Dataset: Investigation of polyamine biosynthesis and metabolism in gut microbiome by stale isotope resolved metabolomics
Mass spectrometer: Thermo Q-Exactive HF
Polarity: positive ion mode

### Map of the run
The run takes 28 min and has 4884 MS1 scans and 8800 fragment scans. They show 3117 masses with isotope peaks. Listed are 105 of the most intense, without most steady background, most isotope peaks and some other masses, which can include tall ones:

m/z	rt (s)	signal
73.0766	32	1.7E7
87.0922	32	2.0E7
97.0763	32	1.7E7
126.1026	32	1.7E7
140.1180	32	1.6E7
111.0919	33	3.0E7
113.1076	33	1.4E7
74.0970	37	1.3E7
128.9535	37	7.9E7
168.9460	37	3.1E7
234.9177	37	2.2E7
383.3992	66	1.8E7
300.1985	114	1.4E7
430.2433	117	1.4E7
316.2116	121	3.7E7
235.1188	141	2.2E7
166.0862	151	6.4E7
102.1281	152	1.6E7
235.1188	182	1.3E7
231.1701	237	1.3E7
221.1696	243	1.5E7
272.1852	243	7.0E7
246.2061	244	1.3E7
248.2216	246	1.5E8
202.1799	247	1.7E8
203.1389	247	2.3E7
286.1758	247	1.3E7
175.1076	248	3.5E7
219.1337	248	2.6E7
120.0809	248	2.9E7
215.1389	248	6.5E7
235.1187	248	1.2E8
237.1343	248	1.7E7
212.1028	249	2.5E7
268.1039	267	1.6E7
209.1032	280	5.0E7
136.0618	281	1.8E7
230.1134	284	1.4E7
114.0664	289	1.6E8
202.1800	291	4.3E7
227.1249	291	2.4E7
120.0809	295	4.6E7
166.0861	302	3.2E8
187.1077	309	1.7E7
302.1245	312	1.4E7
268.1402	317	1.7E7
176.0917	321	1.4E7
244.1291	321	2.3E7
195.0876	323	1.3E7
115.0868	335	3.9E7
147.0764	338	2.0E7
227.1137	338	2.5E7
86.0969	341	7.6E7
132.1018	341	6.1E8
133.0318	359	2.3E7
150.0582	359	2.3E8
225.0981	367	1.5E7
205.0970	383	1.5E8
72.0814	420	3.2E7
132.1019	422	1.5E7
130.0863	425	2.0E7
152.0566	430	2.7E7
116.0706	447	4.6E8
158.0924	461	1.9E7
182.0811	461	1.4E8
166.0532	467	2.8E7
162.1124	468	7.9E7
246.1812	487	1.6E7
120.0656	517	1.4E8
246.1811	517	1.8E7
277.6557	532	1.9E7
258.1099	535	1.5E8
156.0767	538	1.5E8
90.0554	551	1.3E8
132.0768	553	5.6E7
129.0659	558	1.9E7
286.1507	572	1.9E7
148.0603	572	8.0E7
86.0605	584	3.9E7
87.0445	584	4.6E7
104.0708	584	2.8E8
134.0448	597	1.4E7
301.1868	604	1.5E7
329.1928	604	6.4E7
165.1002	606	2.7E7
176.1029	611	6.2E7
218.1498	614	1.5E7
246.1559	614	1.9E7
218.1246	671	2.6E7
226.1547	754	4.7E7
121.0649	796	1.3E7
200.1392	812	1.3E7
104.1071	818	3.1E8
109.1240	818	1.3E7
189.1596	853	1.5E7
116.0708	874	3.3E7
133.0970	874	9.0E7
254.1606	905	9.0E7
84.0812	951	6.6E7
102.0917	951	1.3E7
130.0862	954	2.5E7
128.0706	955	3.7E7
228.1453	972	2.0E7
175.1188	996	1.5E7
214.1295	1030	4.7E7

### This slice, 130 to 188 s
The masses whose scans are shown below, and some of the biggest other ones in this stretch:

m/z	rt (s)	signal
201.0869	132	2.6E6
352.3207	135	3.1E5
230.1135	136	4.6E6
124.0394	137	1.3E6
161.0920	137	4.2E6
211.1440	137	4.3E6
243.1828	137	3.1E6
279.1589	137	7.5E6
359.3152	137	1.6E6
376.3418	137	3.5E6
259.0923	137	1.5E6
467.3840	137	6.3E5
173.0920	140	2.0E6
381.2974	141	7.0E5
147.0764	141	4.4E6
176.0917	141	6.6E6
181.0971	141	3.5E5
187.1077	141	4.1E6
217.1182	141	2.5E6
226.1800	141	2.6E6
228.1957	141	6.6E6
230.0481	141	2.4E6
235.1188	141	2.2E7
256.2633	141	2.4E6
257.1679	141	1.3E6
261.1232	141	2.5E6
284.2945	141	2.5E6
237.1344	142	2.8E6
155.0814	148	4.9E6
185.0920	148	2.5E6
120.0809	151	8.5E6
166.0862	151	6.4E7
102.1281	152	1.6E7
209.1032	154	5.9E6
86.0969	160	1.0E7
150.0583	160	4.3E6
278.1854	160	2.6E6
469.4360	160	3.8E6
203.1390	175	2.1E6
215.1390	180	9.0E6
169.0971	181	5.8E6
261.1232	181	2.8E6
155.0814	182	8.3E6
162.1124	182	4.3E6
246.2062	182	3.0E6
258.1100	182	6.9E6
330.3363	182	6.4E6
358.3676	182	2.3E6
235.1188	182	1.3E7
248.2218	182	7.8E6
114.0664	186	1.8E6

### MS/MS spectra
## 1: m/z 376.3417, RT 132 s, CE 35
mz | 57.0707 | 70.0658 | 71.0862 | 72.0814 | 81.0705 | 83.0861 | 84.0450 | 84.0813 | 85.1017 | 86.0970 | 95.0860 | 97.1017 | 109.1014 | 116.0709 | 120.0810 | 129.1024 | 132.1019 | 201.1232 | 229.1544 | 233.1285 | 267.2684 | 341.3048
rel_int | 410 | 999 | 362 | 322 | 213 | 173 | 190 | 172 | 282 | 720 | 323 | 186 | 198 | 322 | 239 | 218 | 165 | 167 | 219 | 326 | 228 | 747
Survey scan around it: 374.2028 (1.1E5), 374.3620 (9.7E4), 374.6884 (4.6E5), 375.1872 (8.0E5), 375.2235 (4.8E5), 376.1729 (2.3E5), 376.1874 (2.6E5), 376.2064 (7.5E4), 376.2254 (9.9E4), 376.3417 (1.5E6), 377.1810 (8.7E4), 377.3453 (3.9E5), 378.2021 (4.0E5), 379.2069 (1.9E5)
The ion is C21H46NO4+.
Assigned peaks:
- m/z 341.3048 C21H41O3+ (H2O + NH3 lost)
- m/z 267.2684 C18H35O+
- m/z 109.1014 C8H13+
- m/z 97.1017 C7H13+
- m/z 95.0860 C7H11+
- m/z 85.1017 C6H13+
- m/z 83.0861 C6H11+
- m/z 81.0705 C6H9+
- m/z 71.0862 C5H11+
- m/z 57.0707 C4H9+

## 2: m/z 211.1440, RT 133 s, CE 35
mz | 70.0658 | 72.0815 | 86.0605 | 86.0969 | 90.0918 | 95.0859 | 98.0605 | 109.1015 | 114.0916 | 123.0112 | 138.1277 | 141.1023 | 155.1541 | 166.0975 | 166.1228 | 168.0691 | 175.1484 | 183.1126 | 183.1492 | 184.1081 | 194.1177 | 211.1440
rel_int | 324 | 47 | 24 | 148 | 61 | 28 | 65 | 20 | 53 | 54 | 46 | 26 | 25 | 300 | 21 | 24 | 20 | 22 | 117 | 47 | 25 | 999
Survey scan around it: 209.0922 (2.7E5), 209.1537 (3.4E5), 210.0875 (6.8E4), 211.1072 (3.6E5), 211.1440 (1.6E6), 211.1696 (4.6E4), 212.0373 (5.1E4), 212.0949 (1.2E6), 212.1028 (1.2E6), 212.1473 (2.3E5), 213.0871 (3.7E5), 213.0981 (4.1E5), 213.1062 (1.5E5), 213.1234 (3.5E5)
[M+H]+ of C11H18N2O2; probably Cyclo(proline-leucine), CC(C)CC1NC(=O)C2CCCN2C1=O or a near isomer.
Assigned peaks:
- m/z 211.1440 precursor
- m/z 194.1177 C11H16NO2+ (NH3 lost)
- m/z 183.1492 C10H19N2O+ (CO lost)
- m/z 183.1126 C9H15N2O2+ (C2H4 lost)
- m/z 166.1228 C10H16NO+ (CH3NO lost)
- m/z 155.1541 C9H19N2+ (C2O2 lost)
- m/z 141.1023 C7H13N2O+ (C4H6O lost)
- m/z 138.1277 C9H16N+ (C2H3NO2 lost)
- m/z 114.0916 C6H12NO+ (C5H7NO lost)
- m/z 109.1015 C8H13+ (C3H6N2O2 lost)
- m/z 98.0605 C5H8NO+ (C6H11NO lost)
- m/z 95.0859 C7H11+ (C4H8N2O2 lost)
- m/z 90.0918 C4H12NO+ (C7H7NO lost)
- m/z 86.0969 C5H12N+ (C6H7NO2 lost)
- m/z 86.0605 C4H8NO+ (C7H11NO lost)
- m/z 72.0815 C4H10N+ (C7H9NO2 lost)
- m/z 70.0658 C4H8N+ (C7H11NO2 lost)

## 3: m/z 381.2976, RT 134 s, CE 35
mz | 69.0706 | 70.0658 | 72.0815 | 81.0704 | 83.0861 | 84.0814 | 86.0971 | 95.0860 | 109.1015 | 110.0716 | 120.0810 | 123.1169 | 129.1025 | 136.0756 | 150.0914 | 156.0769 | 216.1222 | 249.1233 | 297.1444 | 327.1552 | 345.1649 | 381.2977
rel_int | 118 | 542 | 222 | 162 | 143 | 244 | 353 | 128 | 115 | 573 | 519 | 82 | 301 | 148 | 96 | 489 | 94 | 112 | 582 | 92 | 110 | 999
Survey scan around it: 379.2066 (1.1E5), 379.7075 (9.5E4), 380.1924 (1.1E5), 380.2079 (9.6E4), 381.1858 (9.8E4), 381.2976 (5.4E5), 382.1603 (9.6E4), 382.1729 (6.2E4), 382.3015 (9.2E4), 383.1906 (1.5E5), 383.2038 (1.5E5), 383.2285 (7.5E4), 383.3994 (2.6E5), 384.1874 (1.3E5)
Elutes with scan 1, and the two masses fit one molecule, C21H42O4, as [M+NH4]+ there and [M+Na]+ here. From this scan alone: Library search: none. Formula: undetermined. Fragments with one fitting formula: 156.0769 C6H10N3O2+, 150.0914 C9H12NO+, 136.0756 C8H10NO+, 129.1025 C6H13N2O+, 123.1169 C9H15+, 120.0810 C8H10N+, 110.0716 C5H8N3+, 109.1015 C8H13+, 95.0860 C7H11+, 86.0971 C5H12N+, 84.0814 C5H10N+, 83.0861 C6H11+, 81.0704 C6H9+, 72.0815 C4H10N+, 70.0658 C4H8N+, 69.0706 C5H9+. Often a marker: 136.0756 (tyrosine immonium), 120.0810 (phenylalanine immonium), 110.0716 (histidine immonium); isomers are possible.

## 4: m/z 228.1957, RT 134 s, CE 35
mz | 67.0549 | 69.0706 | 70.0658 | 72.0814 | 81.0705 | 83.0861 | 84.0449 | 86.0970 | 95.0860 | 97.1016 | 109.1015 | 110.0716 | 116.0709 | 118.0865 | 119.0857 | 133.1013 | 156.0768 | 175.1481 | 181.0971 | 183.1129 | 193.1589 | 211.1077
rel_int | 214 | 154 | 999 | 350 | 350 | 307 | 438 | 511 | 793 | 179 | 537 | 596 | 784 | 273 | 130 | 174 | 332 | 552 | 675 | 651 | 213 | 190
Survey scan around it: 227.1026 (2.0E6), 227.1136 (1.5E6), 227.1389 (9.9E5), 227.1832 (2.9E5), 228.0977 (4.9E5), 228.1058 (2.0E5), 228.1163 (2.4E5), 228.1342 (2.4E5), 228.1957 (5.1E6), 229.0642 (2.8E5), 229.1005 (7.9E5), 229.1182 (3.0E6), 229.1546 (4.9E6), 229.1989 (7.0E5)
The ion is C13H26NO2+.
Assigned peaks:
- m/z 193.1589 C13H21O+ (H2O + NH3 lost)
- m/z 175.1481 C13H19+ (2 H2O + NH3 lost)
- m/z 133.1013 C10H13+
- m/z 119.0857 C9H11+
- m/z 118.0865 C5H12NO2+ (C8H14 lost)
- m/z 116.0709 C5H10NO2+ (C8H16 lost)
- m/z 109.1015 C8H13+ (C5H13NO2 lost)
- m/z 97.1016 C7H13+ (C6H13NO2 lost)
- m/z 95.0860 C7H11+ (C6H15NO2 lost)
- m/z 86.0970 C5H12N+ (C8H14O2 lost)
- m/z 84.0449 C4H6NO+ (C9H20O lost)
- m/z 83.0861 C6H11+ (C7H15NO2 lost)
- m/z 81.0705 C6H9+ (C7H17NO2 lost)
- m/z 72.0814 C4H10N+ (C9H16O2 lost)
- m/z 70.0658 C4H8N+ (C9H18O2 lost)
- m/z 69.0706 C5H9+ (C8H17NO2 lost)
- m/z 67.0549 C5H7+ (C8H19NO2 lost)

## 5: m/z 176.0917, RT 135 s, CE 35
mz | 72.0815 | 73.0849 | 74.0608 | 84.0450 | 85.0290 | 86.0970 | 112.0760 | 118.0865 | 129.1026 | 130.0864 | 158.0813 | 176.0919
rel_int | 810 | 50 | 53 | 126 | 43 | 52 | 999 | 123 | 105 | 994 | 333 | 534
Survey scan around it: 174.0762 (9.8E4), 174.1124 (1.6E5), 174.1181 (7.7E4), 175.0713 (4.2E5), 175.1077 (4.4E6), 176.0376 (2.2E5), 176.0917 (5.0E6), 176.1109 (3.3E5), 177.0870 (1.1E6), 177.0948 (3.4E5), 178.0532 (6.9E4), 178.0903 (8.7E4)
The ion is C7H14NO4+.
Assigned peaks:
- m/z 176.0919 precursor
- m/z 158.0813 C7H12NO3+ (H2O lost)
- m/z 130.0864 C6H12NO2+ (CH2O2 lost)
- m/z 118.0865 C5H12NO2+ (C2H2O2 lost)
- m/z 112.0760 C6H10NO+ (CH2O2 + H2O lost)
- m/z 86.0970 C5H12N+ (C2H2O4 lost)
- m/z 85.0290 C4H5O2+ (C3H9NO2 lost)
- m/z 84.0450 C4H6NO+ (C3H8O3 lost)
- m/z 74.0608 C3H8NO+ (C4H6O3 lost)
- m/z 72.0815 C4H10N+ (C3H4O4 lost)

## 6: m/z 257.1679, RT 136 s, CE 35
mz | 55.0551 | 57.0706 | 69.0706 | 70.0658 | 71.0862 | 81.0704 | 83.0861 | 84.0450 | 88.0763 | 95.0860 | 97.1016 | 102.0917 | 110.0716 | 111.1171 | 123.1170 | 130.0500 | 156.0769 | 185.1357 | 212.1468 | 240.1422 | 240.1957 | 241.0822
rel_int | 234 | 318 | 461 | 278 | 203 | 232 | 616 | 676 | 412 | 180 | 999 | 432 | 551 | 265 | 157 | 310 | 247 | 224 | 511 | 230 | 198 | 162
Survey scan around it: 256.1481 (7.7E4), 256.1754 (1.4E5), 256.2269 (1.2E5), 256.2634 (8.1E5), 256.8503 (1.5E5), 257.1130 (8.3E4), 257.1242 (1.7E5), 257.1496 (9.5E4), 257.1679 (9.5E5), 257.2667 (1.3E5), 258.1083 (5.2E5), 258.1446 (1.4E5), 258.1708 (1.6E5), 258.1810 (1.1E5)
Ion C13H25N2OS+; neutral C13H24N2OS, RDBE 3; structure open.
Assigned peaks:
- m/z 240.1422 C13H22NOS+ (NH3 lost)
- m/z 212.1468 C12H22NS+ (CH3NO lost)
- m/z 185.1357 C11H21S+ (C2H4N2O lost)
- m/z 123.1170 C9H15+ (C4H10N2OS lost)
- m/z 111.1171 C8H15+ (C5H10N2OS lost)
- m/z 102.0917 C5H12NO+ (C8H13NS lost)
- m/z 97.1016 C7H13+ (C6H12N2OS lost)
- m/z 95.0860 C7H11+ (C6H14N2OS lost)
- m/z 88.0763 C4H10NO+ (C9H15NS lost)
- m/z 84.0450 C4H6NO+ (C9H19NS lost)
- m/z 83.0861 C6H11+ (C7H14N2OS lost)
- m/z 81.0704 C6H9+ (C7H16N2OS lost)
- m/z 71.0862 C5H11+ (C8H14N2OS lost)
- m/z 70.0658 C4H8N+ (C9H17NOS lost)
- m/z 69.0706 C5H9+ (C8H16N2OS lost)
- m/z 57.0706 C4H9+
- m/z 55.0551 C4H7+

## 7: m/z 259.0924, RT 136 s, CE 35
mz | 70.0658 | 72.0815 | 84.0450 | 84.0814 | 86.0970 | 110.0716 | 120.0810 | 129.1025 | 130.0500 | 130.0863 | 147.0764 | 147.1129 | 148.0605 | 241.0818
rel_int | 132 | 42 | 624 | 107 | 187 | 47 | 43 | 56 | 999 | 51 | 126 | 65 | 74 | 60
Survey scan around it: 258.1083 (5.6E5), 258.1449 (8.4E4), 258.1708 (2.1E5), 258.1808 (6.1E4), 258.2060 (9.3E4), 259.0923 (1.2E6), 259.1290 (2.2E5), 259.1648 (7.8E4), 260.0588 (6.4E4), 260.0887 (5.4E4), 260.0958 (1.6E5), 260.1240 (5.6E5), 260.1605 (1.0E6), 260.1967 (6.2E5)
The ion is C10H15N2O6+. Class: Carboxylic acids and derivatives.
Assigned peaks:
- m/z 241.0818 C10H13N2O5+ (H2O lost)
- m/z 148.0605 C5H10NO4+ (C5H5NO2 lost)
- m/z 147.0764 C5H11N2O3+ (C5H4O3 lost)
- m/z 130.0863 C6H12NO2+ (C4H3NO4 lost)
- m/z 130.0500 C5H8NO3+ (C5H7NO3 lost)
- m/z 129.1025 C6H13N2O+ (C4H2O5 lost)
- m/z 120.0810 C8H10N+ (C2H5NO6 lost)
- m/z 86.0970 C5H12N+ (C5H3NO6 lost)
- m/z 84.0814 C5H10N+ (C5H5NO6 lost)
- m/z 84.0450 C4H6NO+ (C6H9NO5 lost)
- m/z 72.0815 C4H10N+ (C6H5NO6 lost)
- m/z 70.0658 C4H8N+ (C6H7NO6 lost)

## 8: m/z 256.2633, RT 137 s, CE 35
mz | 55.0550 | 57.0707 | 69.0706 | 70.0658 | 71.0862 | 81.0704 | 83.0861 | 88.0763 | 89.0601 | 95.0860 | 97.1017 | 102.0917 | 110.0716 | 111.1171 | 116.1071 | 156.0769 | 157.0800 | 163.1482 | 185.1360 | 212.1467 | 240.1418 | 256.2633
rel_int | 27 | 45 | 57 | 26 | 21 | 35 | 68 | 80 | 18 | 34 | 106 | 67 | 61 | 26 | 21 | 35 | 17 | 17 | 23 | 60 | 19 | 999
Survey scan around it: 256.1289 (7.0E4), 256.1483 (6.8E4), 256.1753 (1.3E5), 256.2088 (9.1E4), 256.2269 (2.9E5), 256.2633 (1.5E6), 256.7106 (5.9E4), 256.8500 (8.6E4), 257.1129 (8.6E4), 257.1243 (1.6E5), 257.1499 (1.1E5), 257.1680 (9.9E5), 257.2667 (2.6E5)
Likely formula C16H33NO ([M+H]+, ion C16H34NO+).
Assigned peaks:
- m/z 256.2633 precursor
- m/z 116.1071 C6H14NO+ (C10H20 lost)
- m/z 111.1171 C8H15+ (C8H19NO lost)
- m/z 102.0917 C5H12NO+ (C11H22 lost)
- m/z 97.1017 C7H13+ (C9H21NO lost)
- m/z 95.0860 C7H11+
- m/z 88.0763 C4H10NO+ (C12H24 lost)
- m/z 83.0861 C6H11+ (C10H23NO lost)
- m/z 81.0704 C6H9+
- m/z 71.0862 C5H11+ (C11H23NO lost)
- m/z 70.0658 C4H8N+ (C12H26O lost)
- m/z 69.0706 C5H9+ (C11H25NO lost)
- m/z 57.0707 C4H9+ (C12H25NO lost)
- m/z 55.0550 C4H7+

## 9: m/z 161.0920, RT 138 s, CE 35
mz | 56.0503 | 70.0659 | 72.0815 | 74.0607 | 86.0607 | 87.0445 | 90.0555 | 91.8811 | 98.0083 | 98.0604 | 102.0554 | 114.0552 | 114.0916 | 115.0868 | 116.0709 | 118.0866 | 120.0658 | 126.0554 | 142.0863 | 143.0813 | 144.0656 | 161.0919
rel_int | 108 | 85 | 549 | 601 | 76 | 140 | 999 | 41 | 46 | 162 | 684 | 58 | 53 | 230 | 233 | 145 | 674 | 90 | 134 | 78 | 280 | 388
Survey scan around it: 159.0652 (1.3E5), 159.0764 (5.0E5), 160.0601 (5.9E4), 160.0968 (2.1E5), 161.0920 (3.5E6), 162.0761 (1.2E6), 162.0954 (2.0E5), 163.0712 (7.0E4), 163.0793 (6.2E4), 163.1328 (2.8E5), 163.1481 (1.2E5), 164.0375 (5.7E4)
The ion is C6H13N2O3+.
Assigned peaks:
- m/z 161.0919 precursor
- m/z 144.0656 C6H10NO3+ (NH3 lost)
- m/z 143.0813 C6H11N2O2+ (H2O lost)
- m/z 126.0554 C6H8NO2+ (H2O + NH3 lost)
- m/z 120.0658 C4H10NO3+ (C2H3N lost)
- m/z 118.0866 C5H12NO2+ (HNCO lost)
- m/z 116.0709 C5H10NO2+ (CH3NO lost)
- m/z 115.0868 C5H11N2O+ (CH2O2 lost)
- m/z 114.0552 C5H8NO2+ (CH5NO lost)
- m/z 102.0554 C4H8NO2+ (C2H5NO lost)
- m/z 98.0604 C5H8NO+ (CH5NO2 lost)
- m/z 90.0555 C3H8NO2+ (C3H5NO lost)
- m/z 87.0445 C4H7O2+ (C2H6N2O lost)
- m/z 86.0607 C4H8NO+ (C2H5NO2 lost)
- m/z 74.0607 C3H8NO+ (C3H5NO2 lost)
- m/z 72.0815 C4H10N+ (C2H3NO3 lost)
- m/z 70.0659 C4H8N+ (C2H5NO3 lost)
- m/z 56.0503 C3H6N+ (C3H7NO3 lost)

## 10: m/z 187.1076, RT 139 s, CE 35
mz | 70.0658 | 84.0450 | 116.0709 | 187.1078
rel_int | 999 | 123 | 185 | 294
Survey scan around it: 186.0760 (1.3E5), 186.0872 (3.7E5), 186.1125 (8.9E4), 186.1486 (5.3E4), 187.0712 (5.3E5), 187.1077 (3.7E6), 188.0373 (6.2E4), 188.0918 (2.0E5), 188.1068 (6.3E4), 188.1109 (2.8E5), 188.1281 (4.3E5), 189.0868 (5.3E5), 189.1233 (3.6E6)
The ion is C8H15N2O3+. Class: Carboxylic acids and derivatives.
Assigned peaks:
- m/z 187.1078 precursor
- m/z 116.0709 C5H10NO2+ (C3H5NO lost)
- m/z 84.0450 C4H6NO+ (C4H9NO2 lost)
- m/z 70.0658 C4H8N+ (C4H7NO3 lost)

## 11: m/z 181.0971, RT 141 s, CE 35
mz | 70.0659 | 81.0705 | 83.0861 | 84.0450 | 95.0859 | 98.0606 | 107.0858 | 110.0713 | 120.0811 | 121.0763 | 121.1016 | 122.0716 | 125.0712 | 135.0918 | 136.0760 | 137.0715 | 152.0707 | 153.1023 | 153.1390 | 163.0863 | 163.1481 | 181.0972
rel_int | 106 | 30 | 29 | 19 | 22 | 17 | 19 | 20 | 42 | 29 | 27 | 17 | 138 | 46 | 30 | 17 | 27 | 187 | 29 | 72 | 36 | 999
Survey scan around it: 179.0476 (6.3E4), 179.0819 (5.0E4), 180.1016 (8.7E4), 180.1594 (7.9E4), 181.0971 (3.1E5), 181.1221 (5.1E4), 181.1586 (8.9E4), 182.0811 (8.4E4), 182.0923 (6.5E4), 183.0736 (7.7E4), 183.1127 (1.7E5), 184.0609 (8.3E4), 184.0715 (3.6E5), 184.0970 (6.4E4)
The ion is C9H13N2O2+.
Assigned peaks:
- m/z 181.0972 precursor
- m/z 163.0863 C9H11N2O+ (H2O lost)
- m/z 153.1023 C8H13N2O+ (CO lost)
- m/z 152.0707 C8H10NO2+ (CH3N lost)
- m/z 137.0715 C7H9N2O+ (C2H4O lost)
- m/z 136.0760 C8H10NO+ (CH3NO lost)
- m/z 135.0918 C8H11N2+ (CH2O2 lost)
- m/z 125.0712 C6H9N2O+ (C3H4O lost)
- m/z 121.0763 C7H9N2+ (C2H4O2 lost)
- m/z 120.0811 C8H10N+ (CH3NO2 lost)
- m/z 107.0858 C8H11+ (CH2N2O2 lost)
- m/z 98.0606 C5H8NO+ (C4H5NO lost)
- m/z 95.0859 C7H11+ (C2H2N2O2 lost)
- m/z 84.0450 C4H6NO+ (C5H7NO lost)
- m/z 83.0861 C6H11+ (C3H2N2O2 lost)
- m/z 81.0705 C6H9+ (C3H4N2O2 lost)
- m/z 70.0659 C4H8N+ (C5H5NO2 lost)

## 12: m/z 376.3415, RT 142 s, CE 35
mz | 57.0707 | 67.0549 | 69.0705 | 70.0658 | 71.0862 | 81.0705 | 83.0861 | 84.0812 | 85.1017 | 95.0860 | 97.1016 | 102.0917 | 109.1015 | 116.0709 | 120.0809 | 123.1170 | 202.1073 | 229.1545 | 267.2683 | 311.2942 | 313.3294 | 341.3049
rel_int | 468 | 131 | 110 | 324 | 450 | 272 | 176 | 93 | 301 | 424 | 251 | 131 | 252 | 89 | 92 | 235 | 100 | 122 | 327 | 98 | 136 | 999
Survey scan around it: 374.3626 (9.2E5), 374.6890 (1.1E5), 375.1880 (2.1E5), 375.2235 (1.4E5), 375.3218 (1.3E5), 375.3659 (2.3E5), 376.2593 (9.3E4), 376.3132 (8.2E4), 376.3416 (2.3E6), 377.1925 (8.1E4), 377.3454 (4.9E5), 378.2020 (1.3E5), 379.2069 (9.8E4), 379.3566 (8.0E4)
The ion is C21H46NO4+.
Assigned peaks:
- m/z 341.3049 C21H41O3+ (H2O + NH3 lost)
- m/z 267.2683 C18H35O+
- m/z 123.1170 C9H15+
- m/z 109.1015 C8H13+
- m/z 97.1016 C7H13+
- m/z 95.0860 C7H11+
- m/z 85.1017 C6H13+
- m/z 83.0861 C6H11+
- m/z 81.0705 C6H9+
- m/z 71.0862 C5H11+
- m/z 69.0705 C5H9+
- m/z 67.0549 C5H7+
- m/z 57.0707 C4H9+

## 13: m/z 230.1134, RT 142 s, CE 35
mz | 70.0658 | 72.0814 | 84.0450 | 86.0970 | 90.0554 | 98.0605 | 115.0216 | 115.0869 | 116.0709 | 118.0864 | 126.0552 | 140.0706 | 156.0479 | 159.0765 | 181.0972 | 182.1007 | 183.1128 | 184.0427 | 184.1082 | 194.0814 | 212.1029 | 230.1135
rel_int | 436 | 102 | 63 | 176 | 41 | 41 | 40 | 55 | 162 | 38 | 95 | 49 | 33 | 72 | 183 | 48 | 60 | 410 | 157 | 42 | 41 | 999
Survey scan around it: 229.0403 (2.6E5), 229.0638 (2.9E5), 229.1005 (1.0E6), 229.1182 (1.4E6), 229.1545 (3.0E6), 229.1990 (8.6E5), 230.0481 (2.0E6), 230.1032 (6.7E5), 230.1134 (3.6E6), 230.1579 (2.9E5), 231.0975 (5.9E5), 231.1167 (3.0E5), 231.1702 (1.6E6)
Likely formula C9H15N3O4 ([M+H]+, ion C9H16N3O4+).
Assigned peaks:
- m/z 230.1135 precursor
- m/z 212.1029 C9H14N3O3+ (H2O lost)
- m/z 184.1082 C8H14N3O2+ (CH2O2 lost)
- m/z 159.0765 C6H11N2O3+ (C3H5NO lost)
- m/z 140.0706 C7H10NO2+ (C2H6N2O2 lost)
- m/z 126.0552 C6H8NO2+ (C3H8N2O2 lost)
- m/z 118.0864 C5H12NO2+ (C4H4N2O2 lost)
- m/z 116.0709 C5H10NO2+ (C4H6N2O2 lost)
- m/z 115.0869 C5H11N2O+ (C4H5NO3 lost)
- m/z 98.0605 C5H8NO+ (C4H8N2O3 lost)
- m/z 90.0554 C3H8NO2+ (C6H8N2O2 lost)
- m/z 86.0970 C5H12N+ (C4H4N2O4 lost)
- m/z 84.0450 C4H6NO+ (C5H10N2O3 lost)
- m/z 72.0814 C4H10N+ (C5H6N2O4 lost)
- m/z 70.0658 C4H8N+ (C5H8N2O4 lost)

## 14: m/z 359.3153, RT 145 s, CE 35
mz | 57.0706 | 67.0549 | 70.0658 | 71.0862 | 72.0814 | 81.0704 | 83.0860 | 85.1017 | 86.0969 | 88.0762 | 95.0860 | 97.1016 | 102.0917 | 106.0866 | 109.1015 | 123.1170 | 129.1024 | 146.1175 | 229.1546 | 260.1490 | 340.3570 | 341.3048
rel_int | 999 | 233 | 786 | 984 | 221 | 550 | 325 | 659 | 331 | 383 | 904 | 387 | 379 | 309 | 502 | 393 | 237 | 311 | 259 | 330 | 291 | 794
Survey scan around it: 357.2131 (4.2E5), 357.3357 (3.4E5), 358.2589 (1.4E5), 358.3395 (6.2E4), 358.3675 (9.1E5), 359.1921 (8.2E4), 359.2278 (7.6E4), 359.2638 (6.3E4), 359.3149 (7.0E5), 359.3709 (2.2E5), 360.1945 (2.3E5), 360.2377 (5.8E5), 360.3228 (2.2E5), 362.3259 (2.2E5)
This mass peaks at the same time as that of scan 1, and the two masses fit one molecule, C21H42O4, as [M+NH4]+ there and [M+H]+ here. Going by this scan only: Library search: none. Formula: undetermined. Mass differences fit H2O to 341.3048. Fragments with one fitting formula: 146.1175 C7H16NO2+, 129.1024 C6H13N2O+, 123.1170 C9H15+, 109.1015 C8H13+, 106.0866 C4H12NO2+, 102.0917 C5H12NO+, 97.1016 C7H13+, 95.0860 C7H11+, 88.0762 C4H10NO+, 86.0969 C5H12N+, 85.1017 C6H13+, 83.0860 C6H11+, 81.0704 C6H9+, 72.0814 C4H10N+, 71.0862 C5H11+, 70.0658 C4H8N+, 67.0549 C5H7+. Often a marker: 86.0969 (leucine or isoleucine immonium), 70.0658 (proline immonium); isomers are possible.

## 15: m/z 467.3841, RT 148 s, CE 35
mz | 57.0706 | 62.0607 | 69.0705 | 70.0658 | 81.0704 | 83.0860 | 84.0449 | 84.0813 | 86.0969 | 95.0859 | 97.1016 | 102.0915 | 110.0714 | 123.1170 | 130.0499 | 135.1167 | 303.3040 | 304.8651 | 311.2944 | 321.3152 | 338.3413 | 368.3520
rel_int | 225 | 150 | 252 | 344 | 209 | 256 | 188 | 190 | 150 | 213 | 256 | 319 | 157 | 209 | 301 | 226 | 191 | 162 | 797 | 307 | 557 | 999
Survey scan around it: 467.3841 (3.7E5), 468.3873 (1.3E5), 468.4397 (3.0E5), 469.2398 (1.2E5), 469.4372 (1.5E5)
Best ion formula, uncertain: C27H51N2O4+.
Assigned peaks:
- m/z 321.3152 C22H41O+ (C5H10N2O3 lost)
- m/z 311.2944 C20H39O2+ (C7H12N2O2 lost)
- m/z 135.1167 C10H15+
- m/z 130.0499 C5H8NO3+
- m/z 123.1170 C9H15+
- m/z 102.0915 C5H12NO+
- m/z 97.1016 C7H13+
- m/z 95.0859 C7H11+
- m/z 86.0969 C5H12N+
- m/z 84.0813 C5H10N+
- m/z 84.0449 C4H6NO+
- m/z 83.0860 C6H11+
- m/z 81.0704 C6H9+
- m/z 70.0658 C4H8N+
- m/z 69.0705 C5H9+
- m/z 62.0607 C2H8NO+
- m/z 57.0706 C4H9+

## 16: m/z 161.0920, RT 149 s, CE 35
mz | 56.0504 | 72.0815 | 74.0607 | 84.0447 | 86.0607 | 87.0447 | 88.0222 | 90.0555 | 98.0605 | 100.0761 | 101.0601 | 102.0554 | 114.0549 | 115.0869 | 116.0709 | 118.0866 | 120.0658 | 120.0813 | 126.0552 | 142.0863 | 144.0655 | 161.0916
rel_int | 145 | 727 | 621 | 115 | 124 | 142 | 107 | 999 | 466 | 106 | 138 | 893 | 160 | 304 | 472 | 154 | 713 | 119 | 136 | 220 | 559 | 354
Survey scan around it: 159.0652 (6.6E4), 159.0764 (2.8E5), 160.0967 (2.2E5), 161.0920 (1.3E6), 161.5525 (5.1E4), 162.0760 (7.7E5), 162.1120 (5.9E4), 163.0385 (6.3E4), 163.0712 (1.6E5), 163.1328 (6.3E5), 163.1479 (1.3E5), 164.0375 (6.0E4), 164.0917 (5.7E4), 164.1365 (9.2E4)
The ion is C6H13N2O3+.
Assigned peaks:
- m/z 161.0916 precursor
- m/z 144.0655 C6H10NO3+ (NH3 lost)
- m/z 126.0552 C6H8NO2+ (H2O + NH3 lost)
- m/z 120.0658 C4H10NO3+ (C2H3N lost)
- m/z 118.0866 C5H12NO2+ (HNCO lost)
- m/z 116.0709 C5H10NO2+ (CH3NO lost)
- m/z 115.0869 C5H11N2O+ (CH2O2 lost)
- m/z 114.0549 C5H8NO2+ (CH5NO lost)
- m/z 102.0554 C4H8NO2+ (C2H5NO lost)
- m/z 101.0601 C5H9O2+ (CH4N2O lost)
- m/z 100.0761 C5H10NO+ (CH3NO2 lost)
- m/z 98.0605 C5H8NO+ (CH5NO2 lost)
- m/z 90.0555 C3H8NO2+ (C3H5NO lost)
- m/z 87.0447 C4H7O2+ (C2H6N2O lost)
- m/z 86.0607 C4H8NO+ (C2H5NO2 lost)
- m/z 84.0447 C4H6NO+ (C2H7NO2 lost)
- m/z 74.0607 C3H8NO+ (C3H5NO2 lost)
- m/z 72.0815 C4H10N+ (C2H3NO3 lost)
- m/z 56.0504 C3H6N+ (C3H7NO3 lost)

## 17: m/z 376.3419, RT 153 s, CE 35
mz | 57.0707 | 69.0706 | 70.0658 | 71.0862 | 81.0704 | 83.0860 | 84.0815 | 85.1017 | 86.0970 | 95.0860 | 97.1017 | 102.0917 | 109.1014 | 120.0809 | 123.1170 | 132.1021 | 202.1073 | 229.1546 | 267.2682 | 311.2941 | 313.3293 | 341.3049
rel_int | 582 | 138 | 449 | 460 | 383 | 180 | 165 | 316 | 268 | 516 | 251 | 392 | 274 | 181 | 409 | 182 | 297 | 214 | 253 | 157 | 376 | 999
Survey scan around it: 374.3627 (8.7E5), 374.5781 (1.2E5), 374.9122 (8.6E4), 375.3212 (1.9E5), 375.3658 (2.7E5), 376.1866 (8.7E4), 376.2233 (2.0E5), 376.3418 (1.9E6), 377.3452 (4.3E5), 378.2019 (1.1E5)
The ion is C21H46NO4+. Class: Glycerolipids.
Assigned peaks:
- m/z 341.3049 C21H41O3+ (H2O + NH3 lost)
- m/z 267.2682 C18H35O+
- m/z 123.1170 C9H15+
- m/z 109.1014 C8H13+
- m/z 97.1017 C7H13+
- m/z 95.0860 C7H11+
- m/z 85.1017 C6H13+
- m/z 83.0860 C6H11+
- m/z 81.0704 C6H9+
- m/z 71.0862 C5H11+
- m/z 69.0706 C5H9+
- m/z 57.0707 C4H9+

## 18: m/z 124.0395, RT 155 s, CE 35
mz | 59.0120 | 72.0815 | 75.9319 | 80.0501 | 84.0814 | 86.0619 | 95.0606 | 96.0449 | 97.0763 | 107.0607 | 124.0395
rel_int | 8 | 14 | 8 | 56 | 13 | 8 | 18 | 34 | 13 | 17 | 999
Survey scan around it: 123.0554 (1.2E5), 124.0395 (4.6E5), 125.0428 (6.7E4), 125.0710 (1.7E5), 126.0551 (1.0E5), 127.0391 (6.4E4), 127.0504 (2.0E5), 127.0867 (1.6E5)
Best ion formula, uncertain: C6H6NO2+. The call may need more than this one scan.
Assigned peaks:
- m/z 124.0395 precursor
- m/z 96.0449 C5H6NO+ (CO lost)
- m/z 80.0501 C5H6N+ (CO2 lost)
- m/z 59.0120 C2H3O2+ (C4H3N lost)
Structure candidates for C6H5NO2 [M+H]+, most likely first:
- nicotinic acid, O=C(O)c1cccnc1 0.49
- Isonicotinic acid, O=C(O)c1ccncc1 0.12
- other 0.39

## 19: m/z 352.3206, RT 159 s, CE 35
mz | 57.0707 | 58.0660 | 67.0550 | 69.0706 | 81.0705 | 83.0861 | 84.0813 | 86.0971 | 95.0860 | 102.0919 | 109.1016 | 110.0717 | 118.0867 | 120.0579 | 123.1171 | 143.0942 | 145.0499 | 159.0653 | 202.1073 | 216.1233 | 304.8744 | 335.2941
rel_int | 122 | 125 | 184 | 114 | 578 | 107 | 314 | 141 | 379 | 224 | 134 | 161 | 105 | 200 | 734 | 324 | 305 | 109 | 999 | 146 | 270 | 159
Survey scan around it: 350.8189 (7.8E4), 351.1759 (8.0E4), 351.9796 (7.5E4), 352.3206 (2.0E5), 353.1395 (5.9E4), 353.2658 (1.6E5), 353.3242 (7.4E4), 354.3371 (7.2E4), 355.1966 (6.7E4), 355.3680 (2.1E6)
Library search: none. Formula: undetermined. Mass differences fit NH3 to 335.2941. Fragments with one fitting formula: 145.0499 C6H9O4+, 123.1171 C9H15+, 118.0867 C5H12NO2+, 110.0717 C5H8N3+, 109.1016 C8H13+, 102.0919 C5H12NO+, 95.0860 C7H11+, 86.0971 C5H12N+, 84.0813 C5H10N+, 83.0861 C6H11+, 81.0705 C6H9+. Often a marker: 110.0717 (histidine immonium), 84.0813 (lysine or pipecolate immonium); isomers are possible.

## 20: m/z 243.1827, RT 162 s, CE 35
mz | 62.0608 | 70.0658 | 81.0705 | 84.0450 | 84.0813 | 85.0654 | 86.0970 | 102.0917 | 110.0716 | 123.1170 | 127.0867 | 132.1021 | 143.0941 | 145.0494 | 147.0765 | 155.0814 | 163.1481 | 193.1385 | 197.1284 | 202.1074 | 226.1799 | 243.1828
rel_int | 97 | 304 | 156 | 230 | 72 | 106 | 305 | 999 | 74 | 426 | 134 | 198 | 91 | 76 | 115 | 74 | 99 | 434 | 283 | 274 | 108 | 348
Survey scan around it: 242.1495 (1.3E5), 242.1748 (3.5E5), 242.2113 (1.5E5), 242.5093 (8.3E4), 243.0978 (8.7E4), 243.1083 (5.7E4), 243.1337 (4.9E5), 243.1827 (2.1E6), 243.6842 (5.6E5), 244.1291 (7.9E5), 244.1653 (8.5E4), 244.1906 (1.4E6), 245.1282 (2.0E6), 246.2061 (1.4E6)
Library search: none. Formula: undetermined. Fragments with one fitting formula: 163.1481 C12H19+, 155.0814 C7H11N2O2+, 132.1021 C6H14NO2+, 127.0867 C6H11N2O+, 123.1170 C9H15+, 110.0716 C5H8N3+, 102.0917 C5H12NO+, 86.0970 C5H12N+, 84.0813 C5H10N+, 84.0450 C4H6NO+, 81.0705 C6H9+, 70.0658 C4H8N+. Often a marker: 86.0970 (leucine or isoleucine immonium), 84.0450 (glutamate or glutamine fragment), 70.0658 (proline immonium); isomers are possible.

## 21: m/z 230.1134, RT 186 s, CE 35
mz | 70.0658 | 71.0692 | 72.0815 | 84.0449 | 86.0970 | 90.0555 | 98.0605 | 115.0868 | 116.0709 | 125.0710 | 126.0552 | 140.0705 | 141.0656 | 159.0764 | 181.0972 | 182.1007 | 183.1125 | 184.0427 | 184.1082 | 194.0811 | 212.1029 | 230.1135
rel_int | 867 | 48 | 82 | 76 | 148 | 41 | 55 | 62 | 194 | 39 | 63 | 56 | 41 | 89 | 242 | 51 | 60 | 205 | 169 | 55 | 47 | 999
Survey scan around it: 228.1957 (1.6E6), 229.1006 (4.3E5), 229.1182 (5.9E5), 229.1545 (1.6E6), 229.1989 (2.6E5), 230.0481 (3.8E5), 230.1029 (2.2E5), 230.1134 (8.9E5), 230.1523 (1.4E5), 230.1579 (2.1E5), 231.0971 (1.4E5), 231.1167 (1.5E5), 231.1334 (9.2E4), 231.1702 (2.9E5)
Likely formula C9H15N3O4 ([M+H]+, ion C9H16N3O4+).
Assigned peaks:
- m/z 230.1135 precursor
- m/z 212.1029 C9H14N3O3+ (H2O lost)
- m/z 184.1082 C8H14N3O2+ (CH2O2 lost)
- m/z 159.0764 C6H11N2O3+ (C3H5NO lost)
- m/z 141.0656 C6H9N2O2+ (C3H7NO2 lost)
- m/z 140.0705 C7H10NO2+ (C2H6N2O2 lost)
- m/z 126.0552 C6H8NO2+ (C3H8N2O2 lost)
- m/z 125.0710 C6H9N2O+ (C3H7NO3 lost)
- m/z 116.0709 C5H10NO2+ (C4H6N2O2 lost)
- m/z 115.0868 C5H11N2O+ (C4H5NO3 lost)
- m/z 98.0605 C5H8NO+ (C4H8N2O3 lost)
- m/z 90.0555 C3H8NO2+ (C6H8N2O2 lost)
- m/z 86.0970 C5H12N+ (C4H4N2O4 lost)
- m/z 84.0449 C4H6NO+ (C5H10N2O3 lost)
- m/z 72.0815 C4H10N+ (C5H6N2O4 lost)
- m/z 70.0658 C4H8N+ (C5H8N2O4 lost)

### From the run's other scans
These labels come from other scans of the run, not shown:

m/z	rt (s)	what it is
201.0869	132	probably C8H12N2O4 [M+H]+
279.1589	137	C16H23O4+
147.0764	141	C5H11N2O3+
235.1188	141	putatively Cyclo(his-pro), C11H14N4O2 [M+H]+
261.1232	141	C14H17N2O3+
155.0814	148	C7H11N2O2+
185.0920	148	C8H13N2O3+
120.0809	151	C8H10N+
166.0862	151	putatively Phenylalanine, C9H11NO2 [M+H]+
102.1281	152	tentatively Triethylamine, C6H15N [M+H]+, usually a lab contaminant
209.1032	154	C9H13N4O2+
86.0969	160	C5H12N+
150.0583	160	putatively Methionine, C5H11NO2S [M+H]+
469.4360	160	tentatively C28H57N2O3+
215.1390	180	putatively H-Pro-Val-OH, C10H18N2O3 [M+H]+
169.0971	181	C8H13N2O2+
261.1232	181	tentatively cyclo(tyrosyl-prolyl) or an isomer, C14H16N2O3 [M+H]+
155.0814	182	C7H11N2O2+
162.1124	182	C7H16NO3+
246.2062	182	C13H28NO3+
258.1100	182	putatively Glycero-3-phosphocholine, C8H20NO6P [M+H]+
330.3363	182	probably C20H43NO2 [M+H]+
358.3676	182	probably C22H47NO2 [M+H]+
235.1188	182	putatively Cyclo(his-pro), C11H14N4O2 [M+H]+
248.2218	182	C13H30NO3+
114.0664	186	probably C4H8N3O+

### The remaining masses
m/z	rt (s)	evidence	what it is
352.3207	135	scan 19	unknown
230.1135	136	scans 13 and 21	probably C9H15N3O4 [M+H]+
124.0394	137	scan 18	tentatively C6H6NO2+
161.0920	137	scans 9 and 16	C6H13N2O3+
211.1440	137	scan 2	likely Cyclo(proline-leucine) or an isomer, C11H18N2O2 [M+H]+
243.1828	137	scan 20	unknown
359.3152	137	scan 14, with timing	probably [M+H]+ of the molecule that gives 376.3418 (C21H42O4)
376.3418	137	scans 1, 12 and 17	C21H46NO4+, which with 359.3152 and 381.2974 fits [M+NH4]+ of C21H42O4
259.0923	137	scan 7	C10H15N2O6+
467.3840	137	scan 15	tentatively C27H51N2O4+
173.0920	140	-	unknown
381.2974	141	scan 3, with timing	probably [M+Na]+ of the molecule that gives 376.3418 (C21H42O4)
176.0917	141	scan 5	C7H14NO4+
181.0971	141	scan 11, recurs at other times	C9H13N2O2+ (perhaps background, or a peak's tail)
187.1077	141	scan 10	C8H15N2O3+
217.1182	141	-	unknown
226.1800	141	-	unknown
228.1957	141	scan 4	C13H26NO2+
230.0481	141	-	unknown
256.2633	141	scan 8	probably C16H33NO [M+H]+
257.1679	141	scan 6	C13H25N2OS+
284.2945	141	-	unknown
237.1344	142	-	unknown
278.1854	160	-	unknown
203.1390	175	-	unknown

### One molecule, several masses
- At 137 s, 3 masses probably come from one molecule, C21H42O4: 376.3418 [M+NH4]+, 359.3152 [M+H]+ and 381.2974 [M+Na]+.